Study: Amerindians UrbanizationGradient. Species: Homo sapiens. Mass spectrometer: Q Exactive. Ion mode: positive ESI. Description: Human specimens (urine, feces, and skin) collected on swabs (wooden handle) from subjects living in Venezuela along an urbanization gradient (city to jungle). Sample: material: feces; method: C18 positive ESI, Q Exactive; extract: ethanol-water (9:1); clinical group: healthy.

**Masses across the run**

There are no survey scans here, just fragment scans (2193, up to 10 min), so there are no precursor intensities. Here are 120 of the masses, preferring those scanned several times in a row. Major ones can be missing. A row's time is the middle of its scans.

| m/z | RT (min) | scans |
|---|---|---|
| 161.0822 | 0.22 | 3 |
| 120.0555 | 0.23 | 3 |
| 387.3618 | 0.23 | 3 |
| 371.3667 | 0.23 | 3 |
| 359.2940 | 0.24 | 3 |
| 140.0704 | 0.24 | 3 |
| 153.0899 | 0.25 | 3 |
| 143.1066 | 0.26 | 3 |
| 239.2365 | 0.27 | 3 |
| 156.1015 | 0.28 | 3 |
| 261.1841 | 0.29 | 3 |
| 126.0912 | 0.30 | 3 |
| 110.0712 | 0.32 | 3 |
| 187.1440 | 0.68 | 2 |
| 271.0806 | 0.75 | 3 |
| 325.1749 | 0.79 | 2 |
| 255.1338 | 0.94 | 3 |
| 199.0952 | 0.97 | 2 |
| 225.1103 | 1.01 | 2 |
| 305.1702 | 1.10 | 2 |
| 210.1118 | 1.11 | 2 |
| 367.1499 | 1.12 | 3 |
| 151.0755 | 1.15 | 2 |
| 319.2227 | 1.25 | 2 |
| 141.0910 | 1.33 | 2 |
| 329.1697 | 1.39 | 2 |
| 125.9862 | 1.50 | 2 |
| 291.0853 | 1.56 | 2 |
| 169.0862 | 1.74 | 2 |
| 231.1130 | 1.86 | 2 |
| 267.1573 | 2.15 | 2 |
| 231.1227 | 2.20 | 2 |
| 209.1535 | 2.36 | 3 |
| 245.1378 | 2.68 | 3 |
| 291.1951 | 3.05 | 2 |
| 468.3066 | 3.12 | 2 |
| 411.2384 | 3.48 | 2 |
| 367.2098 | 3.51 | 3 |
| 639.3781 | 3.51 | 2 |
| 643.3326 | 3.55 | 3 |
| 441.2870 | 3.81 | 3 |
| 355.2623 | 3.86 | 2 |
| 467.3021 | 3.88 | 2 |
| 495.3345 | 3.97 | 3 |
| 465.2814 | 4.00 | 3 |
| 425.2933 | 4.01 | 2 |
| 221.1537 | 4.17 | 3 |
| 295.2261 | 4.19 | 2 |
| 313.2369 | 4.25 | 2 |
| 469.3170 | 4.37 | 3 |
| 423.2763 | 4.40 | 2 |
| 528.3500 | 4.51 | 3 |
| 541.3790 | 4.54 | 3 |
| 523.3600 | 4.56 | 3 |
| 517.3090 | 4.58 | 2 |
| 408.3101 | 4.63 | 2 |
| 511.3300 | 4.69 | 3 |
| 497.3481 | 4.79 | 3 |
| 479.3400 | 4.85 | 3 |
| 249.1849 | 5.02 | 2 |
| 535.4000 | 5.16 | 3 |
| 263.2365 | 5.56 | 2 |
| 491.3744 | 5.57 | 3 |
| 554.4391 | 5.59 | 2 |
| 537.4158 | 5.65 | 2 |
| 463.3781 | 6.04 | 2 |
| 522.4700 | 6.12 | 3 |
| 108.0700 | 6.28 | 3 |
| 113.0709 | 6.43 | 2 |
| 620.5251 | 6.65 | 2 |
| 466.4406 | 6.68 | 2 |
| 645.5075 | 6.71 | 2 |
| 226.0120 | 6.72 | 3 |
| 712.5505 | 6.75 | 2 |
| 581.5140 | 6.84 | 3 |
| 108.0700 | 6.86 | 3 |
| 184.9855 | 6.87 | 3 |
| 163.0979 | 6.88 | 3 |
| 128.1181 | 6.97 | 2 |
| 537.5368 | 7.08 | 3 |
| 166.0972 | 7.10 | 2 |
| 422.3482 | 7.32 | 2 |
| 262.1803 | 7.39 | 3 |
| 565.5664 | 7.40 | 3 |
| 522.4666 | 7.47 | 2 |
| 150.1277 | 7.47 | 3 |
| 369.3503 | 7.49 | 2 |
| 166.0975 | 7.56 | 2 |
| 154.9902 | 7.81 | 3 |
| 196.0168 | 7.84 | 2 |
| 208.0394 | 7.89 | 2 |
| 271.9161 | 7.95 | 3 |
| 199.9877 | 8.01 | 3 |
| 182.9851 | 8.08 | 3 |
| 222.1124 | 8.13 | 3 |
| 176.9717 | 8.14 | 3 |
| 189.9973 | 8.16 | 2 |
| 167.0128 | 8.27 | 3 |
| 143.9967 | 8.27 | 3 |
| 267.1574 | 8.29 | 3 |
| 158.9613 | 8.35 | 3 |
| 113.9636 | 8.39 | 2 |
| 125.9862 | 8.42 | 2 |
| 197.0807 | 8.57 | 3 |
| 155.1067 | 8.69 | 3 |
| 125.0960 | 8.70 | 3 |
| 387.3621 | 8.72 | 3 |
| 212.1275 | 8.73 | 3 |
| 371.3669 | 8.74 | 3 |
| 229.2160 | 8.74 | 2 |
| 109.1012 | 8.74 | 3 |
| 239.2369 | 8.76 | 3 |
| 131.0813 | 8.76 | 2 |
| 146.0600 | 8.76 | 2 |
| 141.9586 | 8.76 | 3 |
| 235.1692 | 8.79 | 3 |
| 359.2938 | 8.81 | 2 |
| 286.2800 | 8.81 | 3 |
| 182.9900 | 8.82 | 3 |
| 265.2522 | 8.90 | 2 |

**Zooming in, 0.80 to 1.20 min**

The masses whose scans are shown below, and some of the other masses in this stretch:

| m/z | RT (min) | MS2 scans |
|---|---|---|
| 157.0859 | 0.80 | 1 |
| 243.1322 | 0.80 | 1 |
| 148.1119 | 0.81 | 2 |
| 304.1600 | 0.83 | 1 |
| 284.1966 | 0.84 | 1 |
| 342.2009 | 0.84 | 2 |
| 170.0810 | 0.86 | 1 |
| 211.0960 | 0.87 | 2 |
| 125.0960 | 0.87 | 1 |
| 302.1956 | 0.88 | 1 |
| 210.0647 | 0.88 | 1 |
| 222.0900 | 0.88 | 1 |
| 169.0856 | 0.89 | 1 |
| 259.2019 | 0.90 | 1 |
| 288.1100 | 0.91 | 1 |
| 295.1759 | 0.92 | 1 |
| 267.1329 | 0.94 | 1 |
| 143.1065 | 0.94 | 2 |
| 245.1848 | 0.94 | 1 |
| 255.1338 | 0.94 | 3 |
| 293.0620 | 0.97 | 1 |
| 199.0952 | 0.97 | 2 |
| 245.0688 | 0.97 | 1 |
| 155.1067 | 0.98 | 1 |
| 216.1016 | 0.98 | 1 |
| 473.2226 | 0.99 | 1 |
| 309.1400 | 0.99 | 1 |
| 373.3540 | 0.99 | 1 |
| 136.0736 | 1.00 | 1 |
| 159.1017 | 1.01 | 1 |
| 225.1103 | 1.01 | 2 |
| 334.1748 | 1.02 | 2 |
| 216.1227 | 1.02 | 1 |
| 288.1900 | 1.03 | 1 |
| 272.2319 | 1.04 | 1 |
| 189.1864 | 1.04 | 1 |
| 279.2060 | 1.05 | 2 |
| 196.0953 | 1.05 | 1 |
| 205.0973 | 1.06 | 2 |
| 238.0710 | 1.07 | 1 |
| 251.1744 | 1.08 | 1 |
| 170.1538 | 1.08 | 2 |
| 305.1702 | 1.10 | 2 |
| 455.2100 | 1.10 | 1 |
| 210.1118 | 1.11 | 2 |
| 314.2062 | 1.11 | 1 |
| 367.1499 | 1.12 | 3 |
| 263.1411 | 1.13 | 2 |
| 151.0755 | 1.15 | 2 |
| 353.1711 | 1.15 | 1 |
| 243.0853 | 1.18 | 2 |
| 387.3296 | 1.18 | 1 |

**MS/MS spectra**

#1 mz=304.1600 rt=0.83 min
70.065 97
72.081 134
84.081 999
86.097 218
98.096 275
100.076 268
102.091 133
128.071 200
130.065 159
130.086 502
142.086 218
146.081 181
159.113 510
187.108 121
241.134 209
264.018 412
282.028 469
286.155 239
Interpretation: Fragments with one fitting formula: 98.096 C6H12N+, 86.097 C5H12N+, 84.081 C5H10N+, 72.081 C4H10N+, 70.065 C4H8N+. No confident formula. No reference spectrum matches.

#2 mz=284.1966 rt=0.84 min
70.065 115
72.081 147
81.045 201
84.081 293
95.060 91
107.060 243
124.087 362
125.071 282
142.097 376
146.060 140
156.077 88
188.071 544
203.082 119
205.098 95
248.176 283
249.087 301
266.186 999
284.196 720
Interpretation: C14H26N3O3+; most likely C14H25N3O3 as [M+H]+. No structure assigned. This scan alone may not settle the call.
Peak assignments:
  284.196: C14H26N3O3+ (precursor)
  266.186: C14H24N3O2+
  248.176: C14H22N3O+
  156.077: C6H10N3O2+
  146.060: C9H8NO+
  142.097: C6H12N3O+
  125.071: C6H9N2O+
  124.087: C6H10N3+
  107.060: C6H7N2+
  95.060: C5H7N2+
  84.081: C5H10N+
  81.045: C4H5N2+
  72.081: C4H10N+
  70.065: C4H8N+
Chance of each structure for C14H25N3O3 [M+H]+:
  O=C(CCCCCCCO)NC(CO)Cc1cnc[nH]1 (in silico) 0.06
  CCC(O)CCCCC(=O)NC(CO)Cc1cnc[nH]1 (in silico) 0.05
  none of these 0.89

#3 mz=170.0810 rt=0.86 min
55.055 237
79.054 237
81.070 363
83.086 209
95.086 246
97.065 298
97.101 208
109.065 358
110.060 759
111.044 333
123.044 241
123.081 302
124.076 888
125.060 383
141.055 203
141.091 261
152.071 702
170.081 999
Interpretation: C8H12NO3+; most likely C8H11NO3 as [M+H]+. No structure assigned.
Peak assignments:
  170.081: C8H12NO3+ (precursor)
  152.071: C8H10NO2+
  141.055: C7H9O3+
  125.060: C7H9O2+
  124.076: C7H10NO+
  123.044: C7H7O2+
  111.044: C6H7O2+
  110.060: C6H8NO+
  109.065: C7H9O+
  97.065: C6H9O+
  95.086: C7H11+
  83.086: C6H11+
  81.070: C6H9+
  79.054: C6H7+
  55.055: C4H7+
Chance of each structure for C8H11NO3 [M+H]+:
  2,2-dimethyl-3-oxa-7-azabicyclo[4.2.0]octane-4,8-dione, CC1(C)OC(=O)CC2NC(=O)C21 0.05
  3-(4-methyl-5-oxo-1,2-dihydropyrrol-3-yl)propanoic acid, CC1=C(CCC(=O)O)CNC1=O 0.03
  3-(3-methyl-5-oxo-1,2-dihydropyrrol-4-yl)propanoic acid, CC1=C(CCC(=O)O)C(=O)NC1 0.03
  none of these 0.89

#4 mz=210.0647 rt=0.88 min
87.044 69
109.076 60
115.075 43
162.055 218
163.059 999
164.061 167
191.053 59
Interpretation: Fragments with one fitting formula: 87.044 C4H7O2+. No confident formula. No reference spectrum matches.

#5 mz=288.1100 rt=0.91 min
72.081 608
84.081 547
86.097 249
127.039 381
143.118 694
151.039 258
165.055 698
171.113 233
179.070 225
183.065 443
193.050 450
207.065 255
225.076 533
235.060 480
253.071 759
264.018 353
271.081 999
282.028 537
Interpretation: Composition C12H18NO7+; not identified further.
Peak assignments:
  271.081: C12H15O7+
  253.071: C12H13O6+
  235.060: C12H11O5+
  225.076: C11H13O5+
  207.065: C11H11O4+
  193.050: C10H9O4+
  183.065: C9H11O4+
  179.070: C10H11O3+
  165.055: C9H9O3+
  151.039: C8H7O3+
  127.039: C6H7O3+

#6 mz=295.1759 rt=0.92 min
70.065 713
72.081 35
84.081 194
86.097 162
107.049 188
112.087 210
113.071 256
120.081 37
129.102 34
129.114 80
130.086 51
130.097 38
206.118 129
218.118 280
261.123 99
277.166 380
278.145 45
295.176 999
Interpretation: Formula C14H22N4O3 ([M+H]+), rings plus double bonds: 6. No structure assigned.
Peak assignments:
  295.176: C14H23N4O3+ (precursor)
  277.166: C14H21N4O2+
  218.118: C13H16NO2+
  206.118: C12H16NO2+
  130.097: C5H12N3O+
  130.086: C6H12NO2+
  129.114: C5H13N4+
  129.102: C6H13N2O+
  120.081: C8H10N+
  113.071: C5H9N2O+
  112.087: C5H10N3+
  107.049: C7H7O+
  86.097: C5H12N+
  84.081: C5H10N+
  72.081: C4H10N+
  70.065: C4H8N+

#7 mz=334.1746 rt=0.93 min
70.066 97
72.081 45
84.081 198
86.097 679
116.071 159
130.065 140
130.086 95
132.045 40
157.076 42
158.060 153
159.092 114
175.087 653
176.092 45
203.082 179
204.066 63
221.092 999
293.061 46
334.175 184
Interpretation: C17H24N3O4+; most likely C17H23N3O4 as [M+H]+. No structure assigned.
Peak assignments:
  334.175: C17H24N3O4+ (precursor)
  221.092: C11H13N2O3+
  204.066: C11H10NO3+
  203.082: C11H11N2O2+
  175.087: C10H11N2O+
  159.092: C10H11N2+
  158.060: C10H8NO+
  157.076: C10H9N2+
  132.045: C8H6NO+
  130.086: C6H12NO2+
  130.065: C9H8N+
  116.071: C5H10NO2+
  86.097: C5H12N+
  84.081: C5H10N+
  72.081: C4H10N+
  70.066: C4H8N+
Chance of each structure for C17H23N3O4 [M+H]+:
  CC(C)CC(N)C(=O)NC(CC1C(=O)Nc2ccccc21)C(=O)O (in silico) 0.11
  none of these 0.89

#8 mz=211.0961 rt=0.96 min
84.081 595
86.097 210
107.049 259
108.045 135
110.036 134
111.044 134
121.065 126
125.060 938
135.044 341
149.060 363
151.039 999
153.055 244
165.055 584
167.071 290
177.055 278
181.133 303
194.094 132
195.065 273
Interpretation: Neutral losses: C2H6O to 165.055. No confident formula. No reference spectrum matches.

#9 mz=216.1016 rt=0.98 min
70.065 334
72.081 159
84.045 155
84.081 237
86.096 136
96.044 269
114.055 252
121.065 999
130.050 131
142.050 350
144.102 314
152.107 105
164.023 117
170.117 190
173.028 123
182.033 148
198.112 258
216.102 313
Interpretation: C13H14NO2+; most likely C13H13NO2 as [M+H]+. No structure assigned.
Peak assignments:
  216.102: C13H14NO2+ (precursor)
  121.065: C8H9O+
  114.055: C5H8NO2+
  96.044: C5H6NO+
  84.081: C5H10N+
  84.045: C4H6NO+
  70.065: C4H8N+

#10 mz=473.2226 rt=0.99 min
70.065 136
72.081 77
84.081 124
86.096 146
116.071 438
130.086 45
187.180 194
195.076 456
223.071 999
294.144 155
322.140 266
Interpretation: Fragments with one fitting formula: 116.071 C5H10NO2+, 86.096 C5H12N+, 84.081 C5H10N+, 72.081 C4H10N+, 70.065 C4H8N+. No confident formula. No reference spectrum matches.

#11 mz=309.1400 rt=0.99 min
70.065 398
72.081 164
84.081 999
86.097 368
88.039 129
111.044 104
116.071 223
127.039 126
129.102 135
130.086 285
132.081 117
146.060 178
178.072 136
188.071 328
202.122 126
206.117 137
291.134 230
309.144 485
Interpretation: Fragments with one fitting formula: 132.081 C9H10N+, 116.071 C5H10NO2+, 88.039 C3H6NO2+, 86.097 C5H12N+, 84.081 C5H10N+, 72.081 C4H10N+, 70.065 C4H8N+. Tentative formulas, best first: C10H21N4O7+, score 0.13. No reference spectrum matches.

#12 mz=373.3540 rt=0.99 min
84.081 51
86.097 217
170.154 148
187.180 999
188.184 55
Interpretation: Composition C20H45N4O2+; not identified further.
Peak assignments:
  187.180: C10H23N2O+
  170.154: C10H20NO+
  86.097: C5H12N+
  84.081: C5H10N+

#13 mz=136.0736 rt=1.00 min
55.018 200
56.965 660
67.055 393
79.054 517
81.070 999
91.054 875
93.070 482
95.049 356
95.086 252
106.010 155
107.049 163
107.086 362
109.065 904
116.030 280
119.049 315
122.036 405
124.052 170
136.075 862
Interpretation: Fragments with one fitting formula: 81.070 C6H9+, 67.055 C5H7+, 55.018 C3H3O+. No confident formula. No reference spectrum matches.

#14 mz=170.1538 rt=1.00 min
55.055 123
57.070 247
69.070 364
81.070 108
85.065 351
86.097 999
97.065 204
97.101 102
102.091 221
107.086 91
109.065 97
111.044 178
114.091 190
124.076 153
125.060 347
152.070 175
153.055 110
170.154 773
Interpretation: Composition C10H20NO+; not identified further.
Peak assignments:
  170.154: C10H20NO+ (precursor)
  114.091: C6H12NO+
  107.086: C8H11+
  102.091: C5H12NO+
  97.101: C7H13+
  97.065: C6H9O+
  86.097: C5H12N+
  85.065: C5H9O+
  81.070: C6H9+
  69.070: C5H9+
  57.070: C4H9+
  55.055: C4H7+

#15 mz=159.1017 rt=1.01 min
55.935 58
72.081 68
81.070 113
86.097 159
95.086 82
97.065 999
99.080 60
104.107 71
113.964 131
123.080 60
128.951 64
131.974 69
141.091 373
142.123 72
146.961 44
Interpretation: Neutral losses: H2O to 141.091. Fragments with one fitting formula: 95.086 C7H11+, 86.097 C5H12N+, 81.070 C6H9+. No confident formula. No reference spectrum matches.

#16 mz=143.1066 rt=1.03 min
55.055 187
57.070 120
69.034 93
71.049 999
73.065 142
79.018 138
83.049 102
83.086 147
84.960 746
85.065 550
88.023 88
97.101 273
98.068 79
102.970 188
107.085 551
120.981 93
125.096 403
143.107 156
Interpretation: C8H15O2+; most likely C8H14O2 as [M+H]+. No structure assigned.
Peak assignments:
  143.107: C8H15O2+ (precursor)
  125.096: C8H13O+
  107.085: C8H11+
  97.101: C7H13+
  85.065: C5H9O+
  83.086: C6H11+
  83.049: C5H7O+
  73.065: C4H9O+
  71.049: C4H7O+
  69.034: C4H5O+
  57.070: C4H9+
  55.055: C4H7+

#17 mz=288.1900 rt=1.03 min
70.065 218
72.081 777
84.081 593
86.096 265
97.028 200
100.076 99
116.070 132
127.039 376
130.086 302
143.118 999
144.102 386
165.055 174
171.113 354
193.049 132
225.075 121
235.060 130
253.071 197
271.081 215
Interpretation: Tentatively Ala-Val-Val, CC(N)C(=O)NC(C(=O)NC(C(=O)O)C(C)C)C(C)C or a related isomer (C13H25N3O4, [M+H]+). This scan alone may not settle the call.
Peak assignments:
  171.113: C8H15N2O2+
  144.102: C7H14NO2+
  143.118: C7H15N2O+
  130.086: C6H12NO2+
  127.039: C6H7O3+
  116.070: C5H10NO2+
  100.076: C5H10NO+
  97.028: C5H5O2+
  86.096: C5H12N+
  84.081: C5H10N+
  72.081: C4H10N+
  70.065: C4H8N+

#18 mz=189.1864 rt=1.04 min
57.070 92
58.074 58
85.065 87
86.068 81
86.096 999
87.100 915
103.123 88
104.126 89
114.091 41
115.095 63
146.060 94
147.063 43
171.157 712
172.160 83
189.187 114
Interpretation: Fragments with one fitting formula: 57.070 C4H9+. No confident formula. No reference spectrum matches.

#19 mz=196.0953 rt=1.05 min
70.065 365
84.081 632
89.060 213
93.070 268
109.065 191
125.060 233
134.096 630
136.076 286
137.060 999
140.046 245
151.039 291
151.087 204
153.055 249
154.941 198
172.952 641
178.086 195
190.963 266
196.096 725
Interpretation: Ion formula probably C10H14NO3+. This scan alone may not settle the call.
Peak assignments:
  196.096: C10H14NO3+ (precursor)
  178.086: C10H12NO2+
  153.055: C8H9O3+
  151.039: C8H7O3+
  137.060: C8H9O2+
  136.076: C8H10NO+
  134.096: C9H12N+
  125.060: C7H9O2+
  109.065: C7H9O+
  93.070: C7H9+
  89.060: C4H9O2+
  84.081: C5H10N+
  70.065: C4H8N+

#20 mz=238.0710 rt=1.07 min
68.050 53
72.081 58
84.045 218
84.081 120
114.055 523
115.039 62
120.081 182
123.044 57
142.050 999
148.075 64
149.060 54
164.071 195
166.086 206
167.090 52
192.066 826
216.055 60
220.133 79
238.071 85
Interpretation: Tentatively O=C(CN1C(=O)CCC1C(=O)O)c1ccco1 (C11H11NO5, [M+H]+). Class: Carboxylic acids and derivatives.
Peak assignments:
  238.071: C11H12NO5+ (precursor)
  192.066: C10H10NO3+
  166.086: C9H12NO2+
  164.071: C9H10NO2+
  149.060: C9H9O2+
  148.075: C9H10NO+
  142.050: C6H8NO3+
  123.044: C7H7O2+
  120.081: C8H10N+
  115.039: C5H7O3+
  114.055: C5H8NO2+
  84.045: C4H6NO+
  68.050: C4H6N+
Chance of each structure for C11H11NO5 [M+H]+:
  O=C(CN1C(=O)CCC1C(=O)O)c1ccco1 0.67
  none of these 0.33

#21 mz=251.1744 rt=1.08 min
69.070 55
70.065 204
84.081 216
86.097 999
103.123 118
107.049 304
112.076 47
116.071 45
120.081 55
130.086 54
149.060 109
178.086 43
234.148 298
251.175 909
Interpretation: C14H23N2O2+; most likely C14H22N2O2 as [M+H]+. No structure assigned.
Peak assignments:
  251.175: C14H23N2O2+ (precursor)
  234.148: C14H20NO2+
  178.086: C10H12NO2+
  149.060: C9H9O2+
  130.086: C6H12NO2+
  120.081: C8H10N+
  116.071: C5H10NO2+
  112.076: C6H10NO+
  107.049: C7H7O+
  103.123: C5H15N2+
  86.097: C5H12N+
  84.081: C5H10N+
  70.065: C4H8N+
  69.070: C5H9+
Chance of each structure for C14H22N2O2 [M+H]+:
  NCCCCCNC(=O)CCc1ccc(O)cc1 (in silico) 0.22
  none of these 0.78

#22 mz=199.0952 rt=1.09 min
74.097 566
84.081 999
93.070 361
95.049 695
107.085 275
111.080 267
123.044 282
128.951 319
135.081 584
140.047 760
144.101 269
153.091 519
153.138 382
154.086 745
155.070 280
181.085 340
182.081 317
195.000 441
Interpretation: Neutral losses: H2O to 181.085, CH2O2 to 153.091, CH2O2 + H2O to 135.081. Fragments with one fitting formula: 107.085 C8H11+, 93.070 C7H9+. No confident formula. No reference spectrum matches.

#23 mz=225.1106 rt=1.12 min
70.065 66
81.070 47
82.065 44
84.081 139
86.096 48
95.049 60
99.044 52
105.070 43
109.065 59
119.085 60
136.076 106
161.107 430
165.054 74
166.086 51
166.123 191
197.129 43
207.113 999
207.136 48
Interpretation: Fragments with one fitting formula: 161.107 C10H13N2+, 119.085 C9H11+, 84.081 C5H10N+, 70.065 C4H8N+. No confident formula. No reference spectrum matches.

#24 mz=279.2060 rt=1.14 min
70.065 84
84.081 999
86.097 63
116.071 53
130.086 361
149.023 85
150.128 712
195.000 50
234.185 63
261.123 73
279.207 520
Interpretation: Composition C16H27N2O2+; not identified further. Class: Carboxylic acids and derivatives.
Peak assignments:
  279.207: C16H27N2O2+ (precursor)
  234.185: C15H24NO+
  150.128: C10H16N+
  130.086: C6H12NO2+
  116.071: C5H10NO2+
  86.097: C5H12N+
  84.081: C5H10N+
  70.065: C4H8N+

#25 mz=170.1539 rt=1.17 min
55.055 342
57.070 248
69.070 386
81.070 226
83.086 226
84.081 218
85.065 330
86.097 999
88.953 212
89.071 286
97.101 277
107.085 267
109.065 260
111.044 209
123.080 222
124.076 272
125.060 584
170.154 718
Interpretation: C10H20NO+; most likely C10H19NO as [M+H]+. No structure assigned.
Peak assignments:
  170.154: C10H20NO+ (precursor)
  107.085: C8H11+
  97.101: C7H13+
  86.097: C5H12N+
  85.065: C5H9O+
  84.081: C5H10N+
  83.086: C6H11+
  81.070: C6H9+
  69.070: C5H9+
  57.070: C4H9+
  55.055: C4H7+

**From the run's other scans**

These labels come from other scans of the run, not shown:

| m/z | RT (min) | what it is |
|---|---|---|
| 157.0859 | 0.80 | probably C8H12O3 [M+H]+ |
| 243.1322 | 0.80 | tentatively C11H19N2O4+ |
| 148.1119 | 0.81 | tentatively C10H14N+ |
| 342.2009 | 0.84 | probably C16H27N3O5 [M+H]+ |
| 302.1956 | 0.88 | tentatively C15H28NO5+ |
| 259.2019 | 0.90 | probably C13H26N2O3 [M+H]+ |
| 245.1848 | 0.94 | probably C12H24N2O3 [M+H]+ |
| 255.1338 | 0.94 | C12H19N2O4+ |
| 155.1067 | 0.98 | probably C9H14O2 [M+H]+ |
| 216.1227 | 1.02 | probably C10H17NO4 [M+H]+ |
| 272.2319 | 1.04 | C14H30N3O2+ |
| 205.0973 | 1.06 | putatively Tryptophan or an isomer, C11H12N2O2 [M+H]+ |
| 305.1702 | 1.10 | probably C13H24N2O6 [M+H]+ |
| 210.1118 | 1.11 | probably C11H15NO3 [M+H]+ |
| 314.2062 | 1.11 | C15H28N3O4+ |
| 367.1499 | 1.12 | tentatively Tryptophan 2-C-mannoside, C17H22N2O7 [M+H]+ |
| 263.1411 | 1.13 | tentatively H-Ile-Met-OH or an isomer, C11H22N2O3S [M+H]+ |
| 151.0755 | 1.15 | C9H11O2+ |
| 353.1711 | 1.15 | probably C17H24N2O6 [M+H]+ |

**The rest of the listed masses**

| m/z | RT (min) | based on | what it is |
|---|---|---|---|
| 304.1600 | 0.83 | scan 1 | not assigned |
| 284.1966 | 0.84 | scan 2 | probably C14H25N3O3 [M+H]+ |
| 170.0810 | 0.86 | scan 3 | probably C8H11NO3 [M+H]+ |
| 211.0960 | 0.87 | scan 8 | not assigned |
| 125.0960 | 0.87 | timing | probably [M+H-H2O]+ of the molecule that gives 143.1065 (C8H14O2) |
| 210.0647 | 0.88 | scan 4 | not assigned |
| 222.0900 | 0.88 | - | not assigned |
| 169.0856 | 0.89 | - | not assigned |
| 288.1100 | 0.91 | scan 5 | C12H18NO7+ |
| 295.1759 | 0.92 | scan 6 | probably C14H22N4O3 [M+H]+ |
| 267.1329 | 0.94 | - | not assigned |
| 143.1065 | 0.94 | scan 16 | probably C8H14O2 [M+H]+ |
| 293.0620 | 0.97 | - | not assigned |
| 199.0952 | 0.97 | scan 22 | not assigned |
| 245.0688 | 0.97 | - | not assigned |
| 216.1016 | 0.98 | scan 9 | probably C13H13NO2 [M+H]+ |
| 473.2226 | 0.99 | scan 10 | not assigned |
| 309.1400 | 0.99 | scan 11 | not assigned |
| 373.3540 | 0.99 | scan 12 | C20H45N4O2+ |
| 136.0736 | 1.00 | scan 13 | not assigned |
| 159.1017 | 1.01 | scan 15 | not assigned |
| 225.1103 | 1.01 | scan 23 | not assigned |
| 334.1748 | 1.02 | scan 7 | probably C17H23N3O4 [M+H]+ |
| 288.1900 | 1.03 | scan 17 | tentatively Ala-Val-Val or an isomer, C13H25N3O4 [M+H]+ |
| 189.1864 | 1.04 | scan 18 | not assigned |
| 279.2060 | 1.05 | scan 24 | C16H27N2O2+ |
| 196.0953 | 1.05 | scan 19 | tentatively C10H14NO3+ |
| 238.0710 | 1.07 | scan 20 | tentatively O=C(CN1C(=O)CCC1C(=O)O)c1ccco1, C11H11NO5 [M+H]+ |
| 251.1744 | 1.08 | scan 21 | probably C14H22N2O2 [M+H]+ |
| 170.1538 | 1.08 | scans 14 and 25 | probably C10H19NO [M+H]+ |
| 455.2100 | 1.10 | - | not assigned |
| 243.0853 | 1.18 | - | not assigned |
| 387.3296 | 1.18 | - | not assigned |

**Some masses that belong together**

- At 0.94 min, 2 masses probably come from one molecule, C8H14O2: 143.1065 [M+H]+ and 125.0960 [M+H-H2O]+.